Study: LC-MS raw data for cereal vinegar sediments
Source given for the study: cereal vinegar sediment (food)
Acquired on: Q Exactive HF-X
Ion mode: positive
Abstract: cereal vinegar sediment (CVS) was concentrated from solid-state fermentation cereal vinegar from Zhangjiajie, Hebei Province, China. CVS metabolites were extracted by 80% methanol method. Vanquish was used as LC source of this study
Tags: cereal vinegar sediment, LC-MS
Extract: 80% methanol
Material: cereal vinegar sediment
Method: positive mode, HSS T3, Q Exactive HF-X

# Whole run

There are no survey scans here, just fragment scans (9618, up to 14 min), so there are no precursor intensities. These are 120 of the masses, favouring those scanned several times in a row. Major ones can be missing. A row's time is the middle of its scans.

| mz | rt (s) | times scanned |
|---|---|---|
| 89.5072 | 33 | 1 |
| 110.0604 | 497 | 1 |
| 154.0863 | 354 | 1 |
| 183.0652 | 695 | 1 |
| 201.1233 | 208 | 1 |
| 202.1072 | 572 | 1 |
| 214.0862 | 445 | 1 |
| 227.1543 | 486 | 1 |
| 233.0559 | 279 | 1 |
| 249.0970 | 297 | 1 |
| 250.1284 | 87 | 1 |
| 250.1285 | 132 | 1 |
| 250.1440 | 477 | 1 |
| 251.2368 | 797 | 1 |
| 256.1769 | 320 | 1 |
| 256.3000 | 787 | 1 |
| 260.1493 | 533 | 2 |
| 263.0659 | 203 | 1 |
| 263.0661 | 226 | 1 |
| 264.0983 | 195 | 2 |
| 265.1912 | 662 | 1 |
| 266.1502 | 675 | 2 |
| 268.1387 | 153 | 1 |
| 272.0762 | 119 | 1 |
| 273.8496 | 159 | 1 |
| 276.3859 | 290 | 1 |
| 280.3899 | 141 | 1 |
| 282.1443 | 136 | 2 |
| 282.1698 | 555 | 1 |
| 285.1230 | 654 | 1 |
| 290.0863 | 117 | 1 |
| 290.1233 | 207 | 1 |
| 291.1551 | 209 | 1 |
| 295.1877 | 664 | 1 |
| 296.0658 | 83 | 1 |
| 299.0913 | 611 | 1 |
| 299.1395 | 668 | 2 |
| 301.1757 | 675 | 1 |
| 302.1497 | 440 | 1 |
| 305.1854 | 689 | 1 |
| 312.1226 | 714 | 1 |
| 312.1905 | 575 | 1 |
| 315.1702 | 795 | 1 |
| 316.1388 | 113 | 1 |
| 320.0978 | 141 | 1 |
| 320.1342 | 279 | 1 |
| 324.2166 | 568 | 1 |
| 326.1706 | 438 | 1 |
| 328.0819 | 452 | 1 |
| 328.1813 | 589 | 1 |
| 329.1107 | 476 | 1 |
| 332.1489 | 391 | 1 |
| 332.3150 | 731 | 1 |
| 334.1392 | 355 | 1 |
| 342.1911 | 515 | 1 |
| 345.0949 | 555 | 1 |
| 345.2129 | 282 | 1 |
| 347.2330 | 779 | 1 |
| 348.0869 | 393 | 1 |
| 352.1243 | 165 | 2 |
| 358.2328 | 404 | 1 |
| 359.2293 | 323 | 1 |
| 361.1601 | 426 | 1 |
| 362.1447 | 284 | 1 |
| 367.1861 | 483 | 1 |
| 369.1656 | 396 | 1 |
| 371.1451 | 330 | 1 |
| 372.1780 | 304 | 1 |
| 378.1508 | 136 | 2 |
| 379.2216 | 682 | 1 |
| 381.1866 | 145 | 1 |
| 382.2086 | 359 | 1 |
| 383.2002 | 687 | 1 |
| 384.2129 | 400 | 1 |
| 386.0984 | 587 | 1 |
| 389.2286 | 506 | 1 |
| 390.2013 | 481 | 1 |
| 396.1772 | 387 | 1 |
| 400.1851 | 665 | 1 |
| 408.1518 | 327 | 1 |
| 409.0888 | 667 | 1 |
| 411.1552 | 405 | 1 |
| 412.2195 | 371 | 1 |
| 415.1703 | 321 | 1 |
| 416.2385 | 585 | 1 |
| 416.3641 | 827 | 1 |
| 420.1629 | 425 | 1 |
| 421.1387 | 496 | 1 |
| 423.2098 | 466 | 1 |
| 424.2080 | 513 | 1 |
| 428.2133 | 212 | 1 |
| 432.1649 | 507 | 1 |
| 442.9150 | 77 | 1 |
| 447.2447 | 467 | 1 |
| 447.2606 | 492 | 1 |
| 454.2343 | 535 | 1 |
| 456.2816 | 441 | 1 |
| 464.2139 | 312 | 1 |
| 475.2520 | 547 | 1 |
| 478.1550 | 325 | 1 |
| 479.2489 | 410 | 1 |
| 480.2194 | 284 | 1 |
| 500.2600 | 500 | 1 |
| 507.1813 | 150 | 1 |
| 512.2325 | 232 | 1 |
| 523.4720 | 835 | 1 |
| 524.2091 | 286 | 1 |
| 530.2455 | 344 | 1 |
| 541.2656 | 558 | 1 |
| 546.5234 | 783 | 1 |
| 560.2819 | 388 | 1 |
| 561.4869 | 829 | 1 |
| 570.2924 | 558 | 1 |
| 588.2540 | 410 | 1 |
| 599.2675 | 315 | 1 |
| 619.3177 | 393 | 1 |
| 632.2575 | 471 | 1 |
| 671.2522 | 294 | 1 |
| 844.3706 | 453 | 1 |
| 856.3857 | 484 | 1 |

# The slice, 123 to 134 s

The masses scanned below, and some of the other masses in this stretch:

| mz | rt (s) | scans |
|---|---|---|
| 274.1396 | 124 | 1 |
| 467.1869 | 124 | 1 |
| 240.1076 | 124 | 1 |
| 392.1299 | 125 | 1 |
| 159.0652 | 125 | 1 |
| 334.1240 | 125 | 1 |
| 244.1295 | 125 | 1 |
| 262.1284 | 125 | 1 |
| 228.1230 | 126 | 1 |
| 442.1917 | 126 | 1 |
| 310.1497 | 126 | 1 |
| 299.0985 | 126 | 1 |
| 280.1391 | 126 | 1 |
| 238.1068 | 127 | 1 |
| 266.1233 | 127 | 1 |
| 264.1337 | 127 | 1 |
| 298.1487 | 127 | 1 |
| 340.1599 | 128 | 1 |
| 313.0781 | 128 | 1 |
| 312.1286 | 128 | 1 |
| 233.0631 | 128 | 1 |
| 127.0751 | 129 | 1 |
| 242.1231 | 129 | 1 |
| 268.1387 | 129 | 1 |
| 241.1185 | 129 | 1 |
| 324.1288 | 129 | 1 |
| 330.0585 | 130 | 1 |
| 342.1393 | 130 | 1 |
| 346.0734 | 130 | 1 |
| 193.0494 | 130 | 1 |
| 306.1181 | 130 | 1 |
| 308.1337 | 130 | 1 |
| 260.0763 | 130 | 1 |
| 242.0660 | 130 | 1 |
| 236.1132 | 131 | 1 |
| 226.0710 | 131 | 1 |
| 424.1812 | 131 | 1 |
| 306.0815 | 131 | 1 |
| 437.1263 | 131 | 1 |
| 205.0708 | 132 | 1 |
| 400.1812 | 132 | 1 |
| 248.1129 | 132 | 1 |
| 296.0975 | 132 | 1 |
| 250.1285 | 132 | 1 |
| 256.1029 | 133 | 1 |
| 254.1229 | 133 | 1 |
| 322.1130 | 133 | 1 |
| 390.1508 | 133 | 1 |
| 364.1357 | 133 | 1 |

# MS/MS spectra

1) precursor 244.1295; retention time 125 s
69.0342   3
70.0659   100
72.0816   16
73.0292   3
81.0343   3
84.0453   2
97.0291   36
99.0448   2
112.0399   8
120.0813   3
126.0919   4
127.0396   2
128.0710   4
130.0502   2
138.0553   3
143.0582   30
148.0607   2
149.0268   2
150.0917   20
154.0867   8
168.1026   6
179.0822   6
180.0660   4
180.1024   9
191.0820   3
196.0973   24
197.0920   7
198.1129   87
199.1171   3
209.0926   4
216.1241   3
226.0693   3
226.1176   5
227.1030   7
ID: Ion formula probably C10H18N3O4+.
Fragment ions: m/z 70.0659 C4H8N+; m/z 72.0816 C4H10N+; m/z 97.0291 C5H5O2+; m/z 112.0399 C5H6NO2+; m/z 150.0917 C9H12NO+ (loss of CH6N2O3); m/z 154.0867 C8H12NO2+ (loss of C2H6N2O2); m/z 168.1026 C9H14NO2+ (loss of CH4N2O2); m/z 179.0822 C9H11N2O2+; m/z 180.0660 C9H10NO3+; m/z 197.0920 C9H13N2O3+ (loss of CH5NO); m/z 209.0926 C10H13N2O3+ (loss of H2O + NH3); m/z 227.1030 C10H15N2O4+ (loss of NH3)

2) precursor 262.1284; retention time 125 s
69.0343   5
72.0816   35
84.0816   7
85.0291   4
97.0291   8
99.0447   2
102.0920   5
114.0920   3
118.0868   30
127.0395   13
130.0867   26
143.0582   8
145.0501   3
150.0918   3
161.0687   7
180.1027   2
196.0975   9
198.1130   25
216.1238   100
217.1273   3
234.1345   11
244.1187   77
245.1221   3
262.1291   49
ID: Ion formula C11H20NO6+; adduct and structure open.
Fragment ions: m/z 69.0343 C4H5O+; m/z 72.0816 C4H10N+; m/z 84.0816 C5H10N+; m/z 85.0291 C4H5O2+; m/z 97.0291 C5H5O2+; m/z 102.0920 C5H12NO+; m/z 118.0868 C5H12NO2+; m/z 127.0395 C6H7O3+; m/z 130.0867 C6H12NO2+; m/z 196.0975 C10H14NO3+; m/z 198.1130 C10H16NO3+ (loss of CH2O2 + H2O); m/z 216.1238 C10H18NO4+ (loss of CH2O2); m/z 234.1345 C10H20NO5+ (loss of CO); m/z 244.1187 C11H18NO5+ (loss of H2O); m/z 262.1291 precursor

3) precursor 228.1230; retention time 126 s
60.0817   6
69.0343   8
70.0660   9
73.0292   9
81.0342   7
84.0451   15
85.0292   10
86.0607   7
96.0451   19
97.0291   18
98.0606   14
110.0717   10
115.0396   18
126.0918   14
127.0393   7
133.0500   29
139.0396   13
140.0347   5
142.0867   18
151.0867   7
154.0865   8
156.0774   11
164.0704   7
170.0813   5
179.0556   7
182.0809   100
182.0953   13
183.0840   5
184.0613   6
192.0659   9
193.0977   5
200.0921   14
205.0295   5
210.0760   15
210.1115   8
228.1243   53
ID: Ion formula C11H18NO4+; adduct and structure open.
Fragment ions: m/z 60.0817 C3H10N+; m/z 69.0343 C4H5O+; m/z 70.0660 C4H8N+; m/z 73.0292 C3H5O2+; m/z 81.0342 C5H5O+; m/z 84.0451 C4H6NO+; m/z 85.0292 C4H5O2+; m/z 86.0607 C4H8NO+; m/z 96.0451 C5H6NO+; m/z 97.0291 C5H5O2+; m/z 98.0606 C5H8NO+; m/z 115.0396 C5H7O3+; m/z 126.0918 C7H12NO+; m/z 127.0393 C6H7O3+; m/z 133.0500 C5H9O4+ (loss of C6H9N); m/z 139.0396 C7H7O3+ (loss of C4H11NO); m/z 140.0347 C6H6NO3+ (loss of C5H12O); m/z 142.0867 C7H12NO2+ (loss of C4H6O2); m/z 154.0865 C8H12NO2+ (loss of C3H6O2); m/z 164.0704 C9H10NO2+; m/z 170.0813 C8H12NO3+ (loss of C3H6O); m/z 182.0953 C10H14O3+•; m/z 184.0613 C8H10NO4+ (loss of C3H8); m/z 200.0921 C9H14NO4+ (loss of C2H4); m/z 228.1243 precursor

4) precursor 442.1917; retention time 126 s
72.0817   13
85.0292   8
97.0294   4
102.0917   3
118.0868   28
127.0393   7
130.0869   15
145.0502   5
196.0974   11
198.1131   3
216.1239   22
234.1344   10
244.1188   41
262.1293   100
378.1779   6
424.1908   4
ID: Likely formula C17H31NO12 ([M+H]+, ion C17H32NO12+).
Fragment ions: m/z 72.0817 C4H10N+; m/z 85.0292 C4H5O2+; m/z 97.0294 C5H5O2+; m/z 118.0868 C5H12NO2+; m/z 127.0393 C6H7O3+; m/z 130.0869 C6H12NO2+; m/z 145.0502 C6H9O4+; m/z 196.0974 C10H14NO3+; m/z 216.1239 C10H18NO4+; m/z 234.1344 C10H20NO5+; m/z 244.1188 C11H18NO5+; m/z 262.1293 C11H20NO6+; m/z 378.1779 C16H28NO9+ (loss of CH2O2 + H2O)

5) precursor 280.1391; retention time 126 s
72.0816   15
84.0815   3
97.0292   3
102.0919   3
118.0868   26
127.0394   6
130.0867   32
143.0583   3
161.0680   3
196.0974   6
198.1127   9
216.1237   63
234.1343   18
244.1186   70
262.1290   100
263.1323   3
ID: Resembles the [M+H]+ spectrum of a known compound (CC(C)CC(NC(C=O)C(O)C(O)C(O)CO)C(=O)O, m/z 294.1547); the precursor differs by -CH2. 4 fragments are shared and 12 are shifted. Likely C11H21NO7, observed as [M+H]+. The link is tentative.
Fragment ions: m/z 72.0816 C4H10N+; m/z 97.0292 C5H5O2+; m/z 118.0868 C5H12NO2+; m/z 127.0394 C6H7O3+; m/z 196.0974 C10H14NO3+; m/z 198.1127 C10H16NO3+; m/z 216.1237 C10H18NO4+ (loss of CH2O2 + H2O); m/z 234.1343 C10H20NO5+ (loss of CH2O2); m/z 244.1186 C11H18NO5+ (loss of 2 H2O); m/z 262.1290 C11H20NO6+ (loss of H2O)

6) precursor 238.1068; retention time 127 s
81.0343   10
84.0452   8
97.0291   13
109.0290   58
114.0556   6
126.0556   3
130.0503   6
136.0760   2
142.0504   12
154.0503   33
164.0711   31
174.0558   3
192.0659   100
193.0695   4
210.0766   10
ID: Likely formula C12H15NO4 ([M+H]+, ion C12H16NO4+).
Fragment ions: m/z 81.0343 C5H5O+; m/z 84.0452 C4H6NO+; m/z 97.0291 C5H5O2+; m/z 109.0290 C6H5O2+; m/z 114.0556 C5H8NO2+; m/z 130.0503 C5H8NO3+; m/z 142.0504 C6H8NO3+ (loss of C6H8O); m/z 154.0503 C7H8NO3+ (loss of C5H8O); m/z 164.0711 C9H10NO2+ (loss of C3H6O2); m/z 192.0659 C10H10NO3+ (loss of C2H6O); m/z 210.0766 C10H12NO4+ (loss of C2H4)

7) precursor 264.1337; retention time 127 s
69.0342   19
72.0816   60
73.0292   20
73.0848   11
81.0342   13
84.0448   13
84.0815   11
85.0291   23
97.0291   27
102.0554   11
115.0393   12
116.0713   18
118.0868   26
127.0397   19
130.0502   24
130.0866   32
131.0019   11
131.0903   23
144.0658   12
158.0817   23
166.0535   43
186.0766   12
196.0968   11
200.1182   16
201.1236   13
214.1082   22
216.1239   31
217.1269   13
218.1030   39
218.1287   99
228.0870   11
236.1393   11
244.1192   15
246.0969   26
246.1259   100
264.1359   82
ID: Precursor loses CO to 236.1393, CH2O2 to 218.1287, CH2O2 + H2O to 200.1182. By mass alone: 158.0817 C7H12NO3+, 144.0658 C6H10NO3+, 130.0866 C6H12NO2+, 130.0502 C5H8NO3+, 127.0397 C6H7O3+, 118.0868 C5H12NO2+, 116.0713 C5H10NO2+, 115.0393 C5H7O3+, 102.0554 C4H8NO2+, 97.0291 C5H5O2+, 85.0291 C4H5O2+, 84.0815 C5H10N+, 84.0448 C4H6NO+, 81.0342 C5H5O+, 73.0292 C3H5O2+, 72.0816 C4H10N+, 69.0342 C4H5O+. No formula scored well. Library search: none.

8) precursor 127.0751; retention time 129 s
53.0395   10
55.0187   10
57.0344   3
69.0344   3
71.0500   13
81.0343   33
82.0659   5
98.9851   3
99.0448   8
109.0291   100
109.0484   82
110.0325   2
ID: Precursor loses C2H6O to 81.0343. By mass alone: 99.0448 C5H7O2+, 82.0659 C5H8N+, 81.0343 C5H5O+, 71.0500 C4H7O+. No formula scored well. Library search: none.

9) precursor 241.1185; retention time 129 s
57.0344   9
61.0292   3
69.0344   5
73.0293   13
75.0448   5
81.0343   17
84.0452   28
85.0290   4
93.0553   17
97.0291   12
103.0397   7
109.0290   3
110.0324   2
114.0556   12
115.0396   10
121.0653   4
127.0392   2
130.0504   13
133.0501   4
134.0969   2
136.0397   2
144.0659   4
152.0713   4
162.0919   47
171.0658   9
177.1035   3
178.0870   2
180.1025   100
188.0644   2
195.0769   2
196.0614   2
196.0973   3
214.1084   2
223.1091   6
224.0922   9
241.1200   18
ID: Ion formula C11H17N2O4+; adduct and structure open. Class: Carboxylic acids and derivatives.
Fragment ions: m/z 57.0344 C3H5O+; m/z 69.0344 C4H5O+; m/z 73.0293 C3H5O2+; m/z 75.0448 C3H7O2+; m/z 81.0343 C5H5O+; m/z 84.0452 C4H6NO+; m/z 85.0290 C4H5O2+; m/z 93.0553 C3H9O3+; m/z 97.0291 C5H5O2+; m/z 103.0397 C4H7O3+; m/z 114.0556 C5H8NO2+; m/z 115.0396 C5H7O3+; m/z 130.0504 C5H8NO3+; m/z 144.0659 C6H10NO3+ (loss of C5H7NO); m/z 152.0713 C8H10NO2+ (loss of C3H7NO2); m/z 162.0919 C10H12NO+ (loss of CH5NO3); m/z 171.0658 C8H11O4+ (loss of C3H6N2); m/z 180.1025 C10H14NO2+ (loss of CH3NO2); m/z 223.1091 C11H15N2O3+ (loss of H2O); m/z 224.0922 C11H14NO4+ (loss of NH3); m/z 241.1200 precursor

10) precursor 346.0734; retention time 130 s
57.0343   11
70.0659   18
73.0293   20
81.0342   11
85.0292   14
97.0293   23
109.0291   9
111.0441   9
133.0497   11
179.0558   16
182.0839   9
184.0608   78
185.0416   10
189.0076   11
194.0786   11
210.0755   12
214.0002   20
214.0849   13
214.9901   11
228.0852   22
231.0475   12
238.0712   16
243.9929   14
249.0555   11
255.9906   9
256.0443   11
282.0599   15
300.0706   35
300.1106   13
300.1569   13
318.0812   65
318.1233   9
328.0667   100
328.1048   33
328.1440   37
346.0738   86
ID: Precursor loses CO to 318.0812, CH2O2 to 300.0706, CH2O2 + H2O to 282.0599. By mass alone: 109.0291 C6H5O2+, 97.0293 C5H5O2+, 85.0292 C4H5O2+, 81.0342 C5H5O+, 73.0293 C3H5O2+, 70.0659 C4H8N+, 57.0343 C3H5O+. Ranked ion formulas (unconfirmed): C11H17NNaO10+ 0.50. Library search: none.

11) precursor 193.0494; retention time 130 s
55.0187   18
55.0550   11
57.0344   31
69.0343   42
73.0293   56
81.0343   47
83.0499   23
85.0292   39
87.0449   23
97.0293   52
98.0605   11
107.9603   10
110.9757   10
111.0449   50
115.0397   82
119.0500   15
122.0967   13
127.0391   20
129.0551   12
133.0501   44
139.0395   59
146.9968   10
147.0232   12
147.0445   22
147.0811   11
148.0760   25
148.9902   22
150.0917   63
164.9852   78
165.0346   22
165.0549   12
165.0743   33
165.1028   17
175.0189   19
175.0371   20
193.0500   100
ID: Ion formula C10H9O4+; adduct and structure open.

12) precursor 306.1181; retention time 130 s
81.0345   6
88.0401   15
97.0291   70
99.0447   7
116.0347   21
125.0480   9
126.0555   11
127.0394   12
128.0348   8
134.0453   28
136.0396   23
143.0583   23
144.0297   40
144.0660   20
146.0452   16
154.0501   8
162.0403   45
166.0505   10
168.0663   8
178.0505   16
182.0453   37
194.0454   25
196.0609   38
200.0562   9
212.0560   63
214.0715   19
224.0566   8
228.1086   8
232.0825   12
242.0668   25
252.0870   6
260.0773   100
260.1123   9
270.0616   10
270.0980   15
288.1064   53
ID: Ion formula C12H20NO8+; adduct and structure open. Class: Carboxylic acids and derivatives.
Fragment ions: m/z 81.0345 C5H5O+; m/z 88.0401 C3H6NO2+; m/z 97.0291 C5H5O2+; m/z 99.0447 C5H7O2+; m/z 116.0347 C4H6NO3+; m/z 126.0555 C6H8NO2+; m/z 127.0394 C6H7O3+; m/z 128.0348 C5H6NO3+; m/z 134.0453 C4H8NO4+; m/z 136.0396 C7H6NO2+; m/z 144.0297 C5H6NO4+; m/z 144.0660 C6H10NO3+; m/z 146.0452 C5H8NO4+; m/z 154.0501 C7H8NO3+; m/z 162.0403 C5H8NO5+; m/z 166.0505 C8H8NO3+; m/z 168.0663 C8H10NO3+; m/z 178.0505 C9H8NO3+; m/z 194.0454 C9H8NO4+; m/z 196.0609 C9H10NO4+; m/z 200.0562 C8H10NO5+; m/z 212.0560 C9H10NO5+; m/z 214.0715 C9H12NO5+ (loss of C3H8O3); m/z 224.0566 C10H10NO5+; m/z 232.0825 C9H14NO6+ (loss of C3H6O2); m/z 242.0668 C10H12NO6+; m/z 252.0870 C12H14NO5+ (loss of 3 H2O); m/z 260.0773 C10H14NO7+ (loss of C2H6O); m/z 270.0980 C12H16NO6+ (loss of 2 H2O)

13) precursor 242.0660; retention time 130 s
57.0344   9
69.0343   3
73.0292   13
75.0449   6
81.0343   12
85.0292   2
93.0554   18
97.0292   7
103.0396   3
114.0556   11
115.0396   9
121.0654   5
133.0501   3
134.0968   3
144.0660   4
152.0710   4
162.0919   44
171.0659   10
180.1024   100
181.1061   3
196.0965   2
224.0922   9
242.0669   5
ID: By mass alone: 115.0396 C5H7O3+, 114.0556 C5H8NO2+, 97.0292 C5H5O2+, 93.0554 C3H9O3+, 81.0343 C5H5O+, 75.0449 C3H7O2+, 73.0292 C3H5O2+, 57.0344 C3H5O+. No formula scored well. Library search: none.

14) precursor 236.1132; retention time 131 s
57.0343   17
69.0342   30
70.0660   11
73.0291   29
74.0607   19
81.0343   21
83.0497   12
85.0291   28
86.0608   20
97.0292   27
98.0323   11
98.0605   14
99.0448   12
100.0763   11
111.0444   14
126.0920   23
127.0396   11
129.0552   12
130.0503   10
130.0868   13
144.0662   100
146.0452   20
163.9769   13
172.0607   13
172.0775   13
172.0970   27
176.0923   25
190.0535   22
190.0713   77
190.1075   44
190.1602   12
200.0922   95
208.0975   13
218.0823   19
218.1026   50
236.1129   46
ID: Likely formula C9H17NO6 ([M+H]+, ion C9H18NO6+).
Fragment ions: m/z 57.0343 C3H5O+; m/z 69.0342 C4H5O+; m/z 70.0660 C4H8N+; m/z 73.0291 C3H5O2+; m/z 74.0607 C3H8NO+; m/z 81.0343 C5H5O+; m/z 83.0497 C5H7O+; m/z 85.0291 C4H5O2+; m/z 86.0608 C4H8NO+; m/z 97.0292 C5H5O2+; m/z 98.0605 C5H8NO+; m/z 99.0448 C5H7O2+; m/z 100.0763 C5H10NO+; m/z 111.0444 C6H7O2+; m/z 126.0920 C7H12NO+; m/z 127.0396 C6H7O3+; m/z 129.0552 C6H9O3+; m/z 130.0503 C5H8NO3+; m/z 130.0868 C6H12NO2+; m/z 144.0662 C6H10NO3+ (loss of C3H8O3); m/z 146.0452 C5H8NO4+ (loss of C4H10O2); m/z 172.0607 C7H10NO4+; m/z 172.0970 C8H14NO3+ (loss of CH2O2 + H2O); m/z 176.0923 C7H14NO4+ (loss of C2H4O2); m/z 190.0713 C7H12NO5+ (loss of C2H6O); m/z 190.1075 C8H16NO4+ (loss of CH2O2); m/z 200.0922 C9H14NO4+ (loss of 2 H2O); m/z 218.1026 C9H16NO5+ (loss of H2O); m/z 236.1129 precursor

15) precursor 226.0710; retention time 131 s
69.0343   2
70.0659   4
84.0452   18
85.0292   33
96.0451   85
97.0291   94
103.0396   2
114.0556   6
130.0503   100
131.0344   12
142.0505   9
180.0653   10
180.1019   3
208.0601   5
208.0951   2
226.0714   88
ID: Ion formula C10H12NO5+; adduct and structure open.
Fragment ions: m/z 70.0659 C4H8N+; m/z 84.0452 C4H6NO+; m/z 85.0292 C4H5O2+; m/z 96.0451 C5H6NO+; m/z 97.0291 C5H5O2+; m/z 114.0556 C5H8NO2+; m/z 130.0503 C5H8NO3+ (loss of C5H4O2); m/z 131.0344 C5H7O4+ (loss of C5H5NO); m/z 142.0505 C6H8NO3+ (loss of C4H4O2); m/z 226.0714 precursor

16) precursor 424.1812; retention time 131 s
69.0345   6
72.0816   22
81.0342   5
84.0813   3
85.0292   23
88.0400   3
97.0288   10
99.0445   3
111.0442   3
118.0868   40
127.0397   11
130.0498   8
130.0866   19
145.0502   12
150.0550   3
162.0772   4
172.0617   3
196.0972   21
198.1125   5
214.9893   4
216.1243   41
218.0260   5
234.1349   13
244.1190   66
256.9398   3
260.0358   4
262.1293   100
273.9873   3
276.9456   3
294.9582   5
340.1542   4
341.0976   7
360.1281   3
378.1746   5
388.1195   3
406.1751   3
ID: Ion formula C17H30NO11+; adduct and structure open.
Fragment ions: m/z 69.0345 C4H5O+; m/z 72.0816 C4H10N+; m/z 81.0342 C5H5O+; m/z 85.0292 C4H5O2+; m/z 97.0288 C5H5O2+; m/z 118.0868 C5H12NO2+; m/z 127.0397 C6H7O3+; m/z 130.0498 C5H8NO3+; m/z 130.0866 C6H12NO2+; m/z 145.0502 C6H9O4+; m/z 196.0972 C10H14NO3+; m/z 198.1125 C10H16NO3+; m/z 216.1243 C10H18NO4+; m/z 234.1349 C10H20NO5+; m/z 244.1190 C11H18NO5+; m/z 262.1293 C11H20NO6+

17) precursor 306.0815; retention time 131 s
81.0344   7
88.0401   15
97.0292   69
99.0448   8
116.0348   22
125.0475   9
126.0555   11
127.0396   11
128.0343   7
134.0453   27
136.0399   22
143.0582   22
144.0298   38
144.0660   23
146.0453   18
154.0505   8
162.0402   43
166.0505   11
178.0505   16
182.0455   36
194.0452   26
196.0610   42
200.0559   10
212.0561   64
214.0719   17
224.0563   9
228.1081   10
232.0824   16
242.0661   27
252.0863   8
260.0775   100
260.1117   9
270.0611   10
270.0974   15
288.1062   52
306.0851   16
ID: Ion formula probably C11H16NO9+.
Fragment ions: m/z 81.0344 C5H5O+; m/z 88.0401 C3H6NO2+; m/z 97.0292 C5H5O2+; m/z 99.0448 C5H7O2+; m/z 116.0348 C4H6NO3+; m/z 126.0555 C6H8NO2+; m/z 127.0396 C6H7O3+; m/z 128.0343 C5H6NO3+; m/z 134.0453 C4H8NO4+; m/z 136.0399 C7H6NO2+; m/z 144.0298 C5H6NO4+; m/z 144.0660 C6H10NO3+; m/z 146.0453 C5H8NO4+; m/z 154.0505 C7H8NO3+; m/z 162.0402 C5H8NO5+; m/z 166.0505 C8H8NO3+; m/z 178.0505 C9H8NO3+; m/z 182.0455 C8H8NO4+; m/z 194.0452 C9H8NO4+; m/z 196.0610 C9H10NO4+; m/z 200.0559 C8H10NO5+; m/z 212.0561 C9H10NO5+ (loss of C2H6O4); m/z 214.0719 C9H12NO5+ (loss of C2H4O4); m/z 224.0563 C10H10NO5+; m/z 232.0824 C9H14NO6+ (loss of C2H2O3); m/z 242.0661 C10H12NO6+ (loss of CH2O2 + H2O); m/z 260.0775 C10H14NO7+ (loss of CH2O2); m/z 270.0611 C11H12NO7+ (loss of 2 H2O); m/z 306.0851 precursor

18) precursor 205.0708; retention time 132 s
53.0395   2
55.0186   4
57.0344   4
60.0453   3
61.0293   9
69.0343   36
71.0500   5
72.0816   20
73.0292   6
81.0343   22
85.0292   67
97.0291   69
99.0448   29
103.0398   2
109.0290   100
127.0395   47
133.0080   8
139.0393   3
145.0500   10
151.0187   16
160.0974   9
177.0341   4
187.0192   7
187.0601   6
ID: Ion formula C8H13O6+; adduct and structure open.
Fragment ions: m/z 55.0186 C3H3O+; m/z 57.0344 C3H5O+; m/z 61.0293 C2H5O2+; m/z 69.0343 C4H5O+; m/z 71.0500 C4H7O+; m/z 73.0292 C3H5O2+; m/z 81.0343 C5H5O+; m/z 85.0292 C4H5O2+; m/z 97.0291 C5H5O2+; m/z 99.0448 C5H7O2+; m/z 109.0290 C6H5O2+; m/z 127.0395 C6H7O3+ (loss of C2H6O3); m/z 145.0500 C6H9O4+ (loss of C2H4O2); m/z 187.0601 C8H11O5+ (loss of H2O)

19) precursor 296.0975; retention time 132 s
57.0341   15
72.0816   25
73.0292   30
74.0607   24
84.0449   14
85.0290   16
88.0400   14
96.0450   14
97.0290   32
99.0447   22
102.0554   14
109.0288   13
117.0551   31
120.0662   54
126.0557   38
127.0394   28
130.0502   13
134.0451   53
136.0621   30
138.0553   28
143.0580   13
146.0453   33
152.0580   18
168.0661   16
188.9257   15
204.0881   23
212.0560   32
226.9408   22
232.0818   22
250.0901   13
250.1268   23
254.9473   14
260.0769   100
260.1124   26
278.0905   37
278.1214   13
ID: Likely formula C10H17NO9 ([M+H]+, ion C10H18NO9+).
Fragment ions: m/z 57.0341 C3H5O+; m/z 72.0816 C4H10N+; m/z 73.0292 C3H5O2+; m/z 74.0607 C3H8NO+; m/z 84.0449 C4H6NO+; m/z 85.0290 C4H5O2+; m/z 88.0400 C3H6NO2+; m/z 96.0450 C5H6NO+; m/z 97.0290 C5H5O2+; m/z 99.0447 C5H7O2+; m/z 102.0554 C4H8NO2+; m/z 109.0288 C6H5O2+; m/z 117.0551 C5H9O3+; m/z 120.0662 C4H10NO3+; m/z 126.0557 C6H8NO2+; m/z 127.0394 C6H7O3+; m/z 130.0502 C5H8NO3+; m/z 134.0451 C4H8NO4+; m/z 138.0553 C7H8NO2+; m/z 146.0453 C5H8NO4+; m/z 168.0661 C8H10NO3+; m/z 204.0881 C8H14NO5+ (loss of C2H4O4); m/z 212.0560 C9H10NO5+; m/z 232.0818 C9H14NO6+ (loss of CH2O2 + H2O); m/z 260.0769 C10H14NO7+ (loss of 2 H2O)

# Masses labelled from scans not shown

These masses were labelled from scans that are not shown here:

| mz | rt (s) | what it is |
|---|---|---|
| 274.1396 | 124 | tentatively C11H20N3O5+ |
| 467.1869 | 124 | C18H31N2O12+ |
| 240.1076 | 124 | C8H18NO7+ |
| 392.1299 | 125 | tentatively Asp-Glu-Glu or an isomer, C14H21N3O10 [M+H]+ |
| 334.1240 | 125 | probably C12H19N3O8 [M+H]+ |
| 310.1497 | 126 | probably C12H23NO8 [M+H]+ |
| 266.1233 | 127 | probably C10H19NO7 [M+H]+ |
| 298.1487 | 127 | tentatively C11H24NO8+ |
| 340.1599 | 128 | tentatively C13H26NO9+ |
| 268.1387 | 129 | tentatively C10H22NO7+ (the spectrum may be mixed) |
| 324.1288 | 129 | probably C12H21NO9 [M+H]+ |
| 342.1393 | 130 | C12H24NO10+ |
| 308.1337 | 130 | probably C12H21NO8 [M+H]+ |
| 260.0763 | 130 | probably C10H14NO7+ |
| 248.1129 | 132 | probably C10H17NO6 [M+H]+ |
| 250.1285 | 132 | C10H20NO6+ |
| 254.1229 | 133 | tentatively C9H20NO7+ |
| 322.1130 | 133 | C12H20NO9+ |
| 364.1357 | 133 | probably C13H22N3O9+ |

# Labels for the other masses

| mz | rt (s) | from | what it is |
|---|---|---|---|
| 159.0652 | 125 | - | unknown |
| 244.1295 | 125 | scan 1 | tentatively C10H18N3O4+ |
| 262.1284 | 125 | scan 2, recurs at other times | C11H20NO6+ (perhaps background, or a peak's tail) |
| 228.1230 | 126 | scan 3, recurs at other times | C11H18NO4+ (perhaps background, or a peak's tail) |
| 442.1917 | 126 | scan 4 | probably C17H31NO12 [M+H]+ |
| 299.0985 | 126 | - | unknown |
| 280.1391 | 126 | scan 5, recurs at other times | probably C11H21NO7 [M+H]+ (perhaps background, or a peak's tail) |
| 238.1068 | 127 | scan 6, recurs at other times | probably C12H15NO4 [M+H]+ (perhaps background, or a peak's tail) |
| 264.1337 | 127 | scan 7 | unknown |
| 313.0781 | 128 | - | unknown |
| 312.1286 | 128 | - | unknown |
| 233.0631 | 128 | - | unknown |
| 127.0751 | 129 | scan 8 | unknown |
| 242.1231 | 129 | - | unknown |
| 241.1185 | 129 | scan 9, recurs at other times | C11H17N2O4+ (perhaps background, or a peak's tail) |
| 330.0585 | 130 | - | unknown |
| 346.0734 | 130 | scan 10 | unknown |
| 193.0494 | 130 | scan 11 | probably C10H9O4+ |
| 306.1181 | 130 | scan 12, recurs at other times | C12H20NO8+ (perhaps background, or a peak's tail) |
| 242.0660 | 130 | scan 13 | unknown |
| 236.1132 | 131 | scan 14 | probably C9H17NO6 [M+H]+ |
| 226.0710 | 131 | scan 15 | C10H12NO5+ |
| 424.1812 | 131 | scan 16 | C17H30NO11+ |
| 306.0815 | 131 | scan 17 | tentatively C11H16NO9+ |
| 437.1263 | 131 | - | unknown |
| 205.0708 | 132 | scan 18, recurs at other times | C8H13O6+ (perhaps background, or a peak's tail) |
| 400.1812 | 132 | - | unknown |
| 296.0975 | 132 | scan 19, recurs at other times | probably C10H17NO9 [M+H]+ (perhaps background, or a peak's tail) |
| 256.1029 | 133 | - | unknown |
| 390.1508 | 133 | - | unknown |